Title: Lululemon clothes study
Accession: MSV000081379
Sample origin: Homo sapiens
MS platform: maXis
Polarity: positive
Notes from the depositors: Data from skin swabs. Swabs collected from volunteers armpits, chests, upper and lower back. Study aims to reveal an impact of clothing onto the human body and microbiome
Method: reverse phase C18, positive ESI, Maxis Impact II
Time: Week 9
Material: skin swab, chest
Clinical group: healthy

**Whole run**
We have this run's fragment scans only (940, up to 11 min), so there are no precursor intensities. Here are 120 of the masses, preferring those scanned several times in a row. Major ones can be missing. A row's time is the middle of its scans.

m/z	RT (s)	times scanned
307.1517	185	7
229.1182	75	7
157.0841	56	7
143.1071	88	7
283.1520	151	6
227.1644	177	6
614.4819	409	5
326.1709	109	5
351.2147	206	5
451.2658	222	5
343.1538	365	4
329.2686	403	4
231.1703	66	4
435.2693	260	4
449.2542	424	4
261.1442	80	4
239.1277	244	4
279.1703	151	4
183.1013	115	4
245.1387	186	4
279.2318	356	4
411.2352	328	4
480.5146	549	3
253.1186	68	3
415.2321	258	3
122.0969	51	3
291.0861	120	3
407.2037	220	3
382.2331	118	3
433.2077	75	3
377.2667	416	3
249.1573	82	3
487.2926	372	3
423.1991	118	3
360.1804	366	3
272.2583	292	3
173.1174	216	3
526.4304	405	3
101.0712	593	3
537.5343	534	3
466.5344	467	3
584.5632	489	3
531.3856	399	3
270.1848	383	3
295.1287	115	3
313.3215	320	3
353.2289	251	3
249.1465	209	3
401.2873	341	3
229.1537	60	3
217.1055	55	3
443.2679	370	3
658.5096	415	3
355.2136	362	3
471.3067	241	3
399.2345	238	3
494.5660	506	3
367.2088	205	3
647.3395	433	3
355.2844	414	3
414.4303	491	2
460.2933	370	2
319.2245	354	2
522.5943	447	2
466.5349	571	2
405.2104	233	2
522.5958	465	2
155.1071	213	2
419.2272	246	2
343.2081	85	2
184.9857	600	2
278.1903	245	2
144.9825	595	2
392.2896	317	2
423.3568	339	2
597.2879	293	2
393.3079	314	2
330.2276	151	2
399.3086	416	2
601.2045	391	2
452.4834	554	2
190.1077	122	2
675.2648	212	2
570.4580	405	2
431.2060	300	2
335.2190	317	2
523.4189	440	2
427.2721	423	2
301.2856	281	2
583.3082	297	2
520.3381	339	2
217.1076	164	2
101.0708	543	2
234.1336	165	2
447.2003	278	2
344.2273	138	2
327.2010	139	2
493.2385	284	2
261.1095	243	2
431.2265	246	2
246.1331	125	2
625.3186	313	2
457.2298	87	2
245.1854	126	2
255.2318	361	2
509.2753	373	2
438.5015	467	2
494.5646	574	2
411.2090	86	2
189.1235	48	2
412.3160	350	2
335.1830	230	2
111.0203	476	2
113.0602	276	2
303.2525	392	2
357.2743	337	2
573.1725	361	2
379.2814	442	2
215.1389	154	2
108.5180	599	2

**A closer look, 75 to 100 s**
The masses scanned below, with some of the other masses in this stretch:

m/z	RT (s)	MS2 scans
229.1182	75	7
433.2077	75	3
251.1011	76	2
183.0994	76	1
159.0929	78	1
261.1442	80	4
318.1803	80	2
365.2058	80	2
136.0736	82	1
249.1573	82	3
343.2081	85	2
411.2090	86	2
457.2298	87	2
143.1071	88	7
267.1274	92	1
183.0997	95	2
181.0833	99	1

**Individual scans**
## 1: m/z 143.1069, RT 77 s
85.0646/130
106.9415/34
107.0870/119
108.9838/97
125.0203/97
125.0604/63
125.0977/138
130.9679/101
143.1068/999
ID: C8H15O2+; most likely C8H14O2 as [M+H]+. No structure assigned.

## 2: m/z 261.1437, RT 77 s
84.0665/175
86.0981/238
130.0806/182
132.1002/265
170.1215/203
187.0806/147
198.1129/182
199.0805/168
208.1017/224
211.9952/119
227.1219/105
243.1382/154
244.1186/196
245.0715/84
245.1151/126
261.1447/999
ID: Composition C11H21N2O5+; not identified further. This scan alone may not settle the call.

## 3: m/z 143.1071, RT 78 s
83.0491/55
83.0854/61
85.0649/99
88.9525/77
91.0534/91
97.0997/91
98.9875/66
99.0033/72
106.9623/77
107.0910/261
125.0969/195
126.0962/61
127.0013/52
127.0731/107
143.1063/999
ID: C8H15O2+; most likely C8H14O2 as [M+H]+. No structure assigned.

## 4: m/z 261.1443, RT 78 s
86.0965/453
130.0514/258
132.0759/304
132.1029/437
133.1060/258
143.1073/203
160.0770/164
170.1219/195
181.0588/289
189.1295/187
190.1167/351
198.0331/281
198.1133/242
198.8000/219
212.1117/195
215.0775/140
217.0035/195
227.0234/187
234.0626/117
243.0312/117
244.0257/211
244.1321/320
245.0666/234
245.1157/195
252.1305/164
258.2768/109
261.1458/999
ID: Composition C11H21N2O5+; not identified further. This scan alone may not settle the call.

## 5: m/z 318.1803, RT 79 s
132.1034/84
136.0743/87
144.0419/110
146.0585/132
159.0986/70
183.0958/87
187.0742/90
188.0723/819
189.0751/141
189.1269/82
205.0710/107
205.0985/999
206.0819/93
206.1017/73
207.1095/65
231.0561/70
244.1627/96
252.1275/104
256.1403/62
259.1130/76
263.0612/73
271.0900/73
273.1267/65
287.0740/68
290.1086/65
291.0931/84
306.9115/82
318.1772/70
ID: Ion formula probably C17H24N3O3+.
Ranked candidates for C17H23N3O3 [M+H]+:
- 18% H-ile-trp-oh, CCC(C)C(N)C(=O)NC(Cc1c[nH]c2ccccc12)C(=O)O
- 3% 2-(6-aminohexanoylamino)-3-(1H-indol-3-yl)propanoic acid, NCCCCCC(=O)NC(Cc1c[nH]c2ccccc12)C(=O)O (in silico)
- 79% something else
Annotated peaks:
- 273.1267 = C15H17N2O3+ loss of C2H7N
- 206.0819 = C11H12NO3+ loss of C6H12N2
- 205.0985 = C11H13N2O2+ loss of C6H11NO
- 189.1269 = C13H17O+ loss of C4H7N3O2
- 188.0723 = C11H10NO2+ loss of C6H14N2O
- 146.0585 = C9H8NO+ loss of C8H16N2O2
- 144.0419 = C4H6N3O3+ loss of C13H18
- 136.0743 = C8H10NO+ loss of C9H14N2O2
- 132.1034 = C6H14NO2+ loss of C11H10N2O

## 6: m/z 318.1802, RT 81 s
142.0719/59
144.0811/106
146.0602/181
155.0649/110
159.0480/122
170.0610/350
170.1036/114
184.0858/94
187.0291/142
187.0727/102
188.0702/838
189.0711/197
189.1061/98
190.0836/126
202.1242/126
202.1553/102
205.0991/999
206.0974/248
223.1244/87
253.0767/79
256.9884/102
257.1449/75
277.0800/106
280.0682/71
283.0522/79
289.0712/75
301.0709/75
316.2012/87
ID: Ion formula probably C17H24N3O3+. Likely class: Carboxylic acids and derivatives.
Ranked candidates for C17H23N3O3 [M+H]+:
- 17% H-ile-trp-oh, CCC(C)C(N)C(=O)NC(Cc1c[nH]c2ccccc12)C(=O)O
- 5% 2-(6-aminohexanoylamino)-3-(1H-indol-3-yl)propanoic acid, NCCCCCC(=O)NC(Cc1c[nH]c2ccccc12)C(=O)O (in silico)
- 3% Leu-Trp, CC(C)CC(N)C(=O)NC(Cc1c[nH]c2ccccc12)C(=O)O
- 75% something else
Annotated peaks:
- 223.1244 = C15H15N2+
- 206.0974 = C15H12N+
- 202.1553 = C9H20N3O2+ loss of C8H4O
- 202.1242 = C13H16NO+ loss of C4H8N2O2
- 188.0702 = C11H10NO2+ loss of C6H14N2O
- 184.0858 = C11H10N3+ loss of C6H14O3
- 170.0610 = C11H8NO+ loss of C6H16N2O2
- 146.0602 = C9H8NO+ loss of C8H16N2O2
- 144.0811 = C10H10N+ loss of C7H14N2O3

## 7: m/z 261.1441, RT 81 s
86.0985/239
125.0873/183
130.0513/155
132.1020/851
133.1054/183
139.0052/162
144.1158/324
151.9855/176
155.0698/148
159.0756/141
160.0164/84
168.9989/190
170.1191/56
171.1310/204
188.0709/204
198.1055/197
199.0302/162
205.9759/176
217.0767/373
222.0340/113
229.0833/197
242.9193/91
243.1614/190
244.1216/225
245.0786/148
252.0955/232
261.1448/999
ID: Composition C11H21N2O5+; not identified further. This scan alone may not settle the call.

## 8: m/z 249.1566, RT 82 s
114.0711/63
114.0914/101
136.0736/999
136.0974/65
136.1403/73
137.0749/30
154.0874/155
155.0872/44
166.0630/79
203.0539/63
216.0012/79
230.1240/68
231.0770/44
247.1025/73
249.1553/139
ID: Composition C12H22N2NaO2+; not identified further. This scan alone may not settle the call.
Annotated peaks:
- 249.1553 = C12H22N2NaO2+ precursor
- 154.0874 = C8H12NO2+ loss of C4H10NNa
- 136.0736 = C6H11NNaO+ loss of C6H11NO
- 114.0914 = C6H12NO+ loss of C6H10NNaO

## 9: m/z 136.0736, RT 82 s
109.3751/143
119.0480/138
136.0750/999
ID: Ion formula probably C6H11NNaO+. This scan alone may not settle the call.

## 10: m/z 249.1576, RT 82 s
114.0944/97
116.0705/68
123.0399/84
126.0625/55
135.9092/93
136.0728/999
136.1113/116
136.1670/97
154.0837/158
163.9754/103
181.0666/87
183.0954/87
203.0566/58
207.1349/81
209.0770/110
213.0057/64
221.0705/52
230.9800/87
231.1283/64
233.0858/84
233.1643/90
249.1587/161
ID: Composition C12H22N2NaO2+; not identified further. This scan alone may not settle the call.
Annotated peaks:
- 249.1587 = C12H22N2NaO2+ precursor
- 207.1349 = C11H20NaO2+ loss of CH2N2
- 154.0837 = C6H13NNaO2+ loss of C6H9N
- 136.0728 = C6H11NNaO+ loss of C6H11NO
- 123.0399 = C5H8NaO2+ loss of C7H14N2
- 116.0705 = C5H10NO2+ loss of C7H12NNa

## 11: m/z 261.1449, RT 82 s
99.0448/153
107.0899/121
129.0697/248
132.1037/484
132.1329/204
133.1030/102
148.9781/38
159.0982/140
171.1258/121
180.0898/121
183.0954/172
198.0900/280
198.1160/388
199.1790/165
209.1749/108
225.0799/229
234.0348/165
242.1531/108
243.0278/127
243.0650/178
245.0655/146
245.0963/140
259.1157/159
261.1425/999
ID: Composition C11H21N2O5+; not identified further. This scan alone may not settle the call.

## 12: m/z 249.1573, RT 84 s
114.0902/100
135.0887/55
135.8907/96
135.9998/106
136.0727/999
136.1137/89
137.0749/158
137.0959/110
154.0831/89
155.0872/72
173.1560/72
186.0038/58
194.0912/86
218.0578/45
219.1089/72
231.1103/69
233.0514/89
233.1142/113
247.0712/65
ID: Composition C12H22N2NaO2+; not identified further. This scan alone may not settle the call.
Annotated peaks:
- 219.1089 = C10H16N2NaO2+ loss of C2H6
- 154.0831 = C6H13NNaO2+ loss of C6H9N
- 137.0959 = C9H13O+ loss of C3H9N2NaO
- 136.1137 = C9H14N+ loss of C3H8NNaO2
- 136.0727 = C6H11NNaO+ loss of C6H11NO
- 135.0887 = C6H12N2Na+ loss of C6H10O2
- 114.0902 = C6H12NO+ loss of C6H10NNaO

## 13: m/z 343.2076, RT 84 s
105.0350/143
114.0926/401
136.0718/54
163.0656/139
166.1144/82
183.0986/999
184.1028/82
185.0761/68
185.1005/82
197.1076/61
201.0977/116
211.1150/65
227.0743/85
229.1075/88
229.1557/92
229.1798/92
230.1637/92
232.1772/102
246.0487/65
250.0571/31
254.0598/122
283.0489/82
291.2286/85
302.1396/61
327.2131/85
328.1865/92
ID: Composition C16H32NaO6+; not identified further. This scan alone may not settle the call.
Annotated peaks:
- 229.1798 = C13H25O3+ loss of C3H7NaO3
- 229.1075 = C9H18NaO5+ loss of C7H14O
- 183.0986 = C8H16NaO3+ loss of C8H16O3
- 105.0350 = C7H5O+

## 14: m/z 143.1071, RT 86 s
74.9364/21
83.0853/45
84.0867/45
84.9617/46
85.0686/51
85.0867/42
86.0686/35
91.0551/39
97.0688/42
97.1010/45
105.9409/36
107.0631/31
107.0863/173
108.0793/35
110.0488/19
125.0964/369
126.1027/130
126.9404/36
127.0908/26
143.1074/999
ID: C8H15O2+; most likely C8H14O2 as [M+H]+. No structure assigned. This scan alone may not settle the call.
Ranked candidates for C8H14O2 [M+H]+:
- 35% CCCC1CCCC(=O)O1
- 5% gamma-Octanolactone, CCCCC1CCC(=O)O1
- 3% 4-butyl-2-methylidene-1,3-dioxolane, C=C1OCC(CCCC)O1
- 57% something else
Annotated peaks:
- 143.1074 = C8H15O2+ precursor
- 125.0964 = C8H13O+ loss of H2O
- 107.0863 = C8H11+ loss of 2 H2O
- 97.1010 = C7H13+ loss of CH2O2
- 91.0551 = C7H7+
- 83.0853 = C6H11+ loss of C2H4O2

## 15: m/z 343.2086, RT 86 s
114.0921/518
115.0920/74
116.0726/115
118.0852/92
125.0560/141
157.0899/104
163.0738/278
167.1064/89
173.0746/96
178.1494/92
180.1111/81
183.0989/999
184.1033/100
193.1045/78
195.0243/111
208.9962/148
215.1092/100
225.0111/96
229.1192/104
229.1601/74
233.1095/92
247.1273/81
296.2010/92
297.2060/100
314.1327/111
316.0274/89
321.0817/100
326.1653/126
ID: Composition C16H32NaO6+; not identified further. This scan alone may not settle the call.
Annotated peaks:
- 297.2060 = C15H30NaO4+ loss of CH2O2
- 183.0989 = C8H16NaO3+ loss of C8H16O3
- 167.1064 = C10H15O2+
- 125.0560 = C5H10NaO2+

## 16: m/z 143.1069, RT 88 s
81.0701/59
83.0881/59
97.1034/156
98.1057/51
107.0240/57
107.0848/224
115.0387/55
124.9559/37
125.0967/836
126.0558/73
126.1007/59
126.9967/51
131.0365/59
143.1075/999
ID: C8H15O2+; most likely C8H14O2 as [M+H]+. No structure assigned. This scan alone may not settle the call.
Ranked candidates for C8H14O2 [M+H]+:
- 30% gamma-Octanolactone, CCCCC1CCC(=O)O1
- 3% octane-2,7-dione, CC(=O)CCCCC(C)=O
- 3% 1,4-dimethyl-7-oxabicyclo[2.2.1]heptan-2-ol, CC12CCC(C)(O1)C(O)C2
- 64% something else
Annotated peaks:
- 143.1075 = C8H15O2+ precursor
- 125.0967 = C8H13O+ loss of H2O
- 107.0848 = C8H11+ loss of 2 H2O
- 81.0701 = C6H9+ loss of C2H6O2

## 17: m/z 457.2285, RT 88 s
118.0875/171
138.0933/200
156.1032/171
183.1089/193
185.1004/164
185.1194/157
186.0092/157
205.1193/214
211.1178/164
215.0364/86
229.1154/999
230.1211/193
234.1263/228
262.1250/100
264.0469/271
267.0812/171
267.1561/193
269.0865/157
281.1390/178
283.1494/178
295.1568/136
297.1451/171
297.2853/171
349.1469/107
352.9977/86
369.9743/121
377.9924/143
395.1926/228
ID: Possibly a dimer of the ion at 229.1154. Small ions: 138.0933 C8H12NO+, 118.0875 C5H12NO2+.

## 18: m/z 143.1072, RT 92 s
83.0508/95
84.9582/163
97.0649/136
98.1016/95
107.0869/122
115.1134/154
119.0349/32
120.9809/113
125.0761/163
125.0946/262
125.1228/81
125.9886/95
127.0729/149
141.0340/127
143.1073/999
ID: C8H15O2+; most likely C8H14O2 as [M+H]+. No structure assigned.

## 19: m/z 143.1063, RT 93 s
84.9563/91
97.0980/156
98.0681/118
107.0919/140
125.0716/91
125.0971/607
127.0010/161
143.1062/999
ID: Composition C8H15O2+; not identified further. This scan alone may not settle the call.

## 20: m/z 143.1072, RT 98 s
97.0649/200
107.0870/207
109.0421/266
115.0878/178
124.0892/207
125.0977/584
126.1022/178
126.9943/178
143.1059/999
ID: C8H15O2+; most likely C8H14O2 as [M+H]+. No structure assigned.
Ranked candidates for C8H14O2 [M+H]+:
- 41% CCCC1CCCC(=O)O1
- 9% gamma-Octanolactone, CCCCC1CCC(=O)O1
- 4% 4-hydroxy-2,4-dimethylcyclohexan-1-one, CC1CC(C)(O)CCC1=O
- 46% something else
Annotated peaks:
- 143.1059 = C8H15O2+ precursor
- 125.0977 = C8H13O+ loss of H2O
- 107.0870 = C8H11+ loss of 2 H2O
- 97.0649 = C6H9O+ loss of C2H6O

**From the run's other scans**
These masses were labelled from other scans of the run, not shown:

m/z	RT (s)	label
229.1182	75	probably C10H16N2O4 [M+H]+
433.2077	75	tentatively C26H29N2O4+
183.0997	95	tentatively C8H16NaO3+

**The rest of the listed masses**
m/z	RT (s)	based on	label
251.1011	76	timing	probably [M+Na]+ of the molecule that gives 229.1182 (C10H16N2O4)
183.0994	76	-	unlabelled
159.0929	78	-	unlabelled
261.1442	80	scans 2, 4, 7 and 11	probably C11H21N2O5+
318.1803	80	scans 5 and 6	tentatively C17H24N3O3+
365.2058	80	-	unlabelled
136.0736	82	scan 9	tentatively C6H11NNaO+
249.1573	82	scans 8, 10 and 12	probably C12H22N2NaO2+
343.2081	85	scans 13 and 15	probably C16H32NaO6+
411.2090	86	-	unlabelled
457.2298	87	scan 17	unlabelled
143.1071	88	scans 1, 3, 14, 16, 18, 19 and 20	probably C8H14O2 [M+H]+
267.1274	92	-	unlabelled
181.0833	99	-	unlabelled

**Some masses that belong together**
- At 75 s, 2 masses probably come from one molecule, C10H16N2O4: 229.1182 [M+H]+ and 251.1011 [M+Na]+.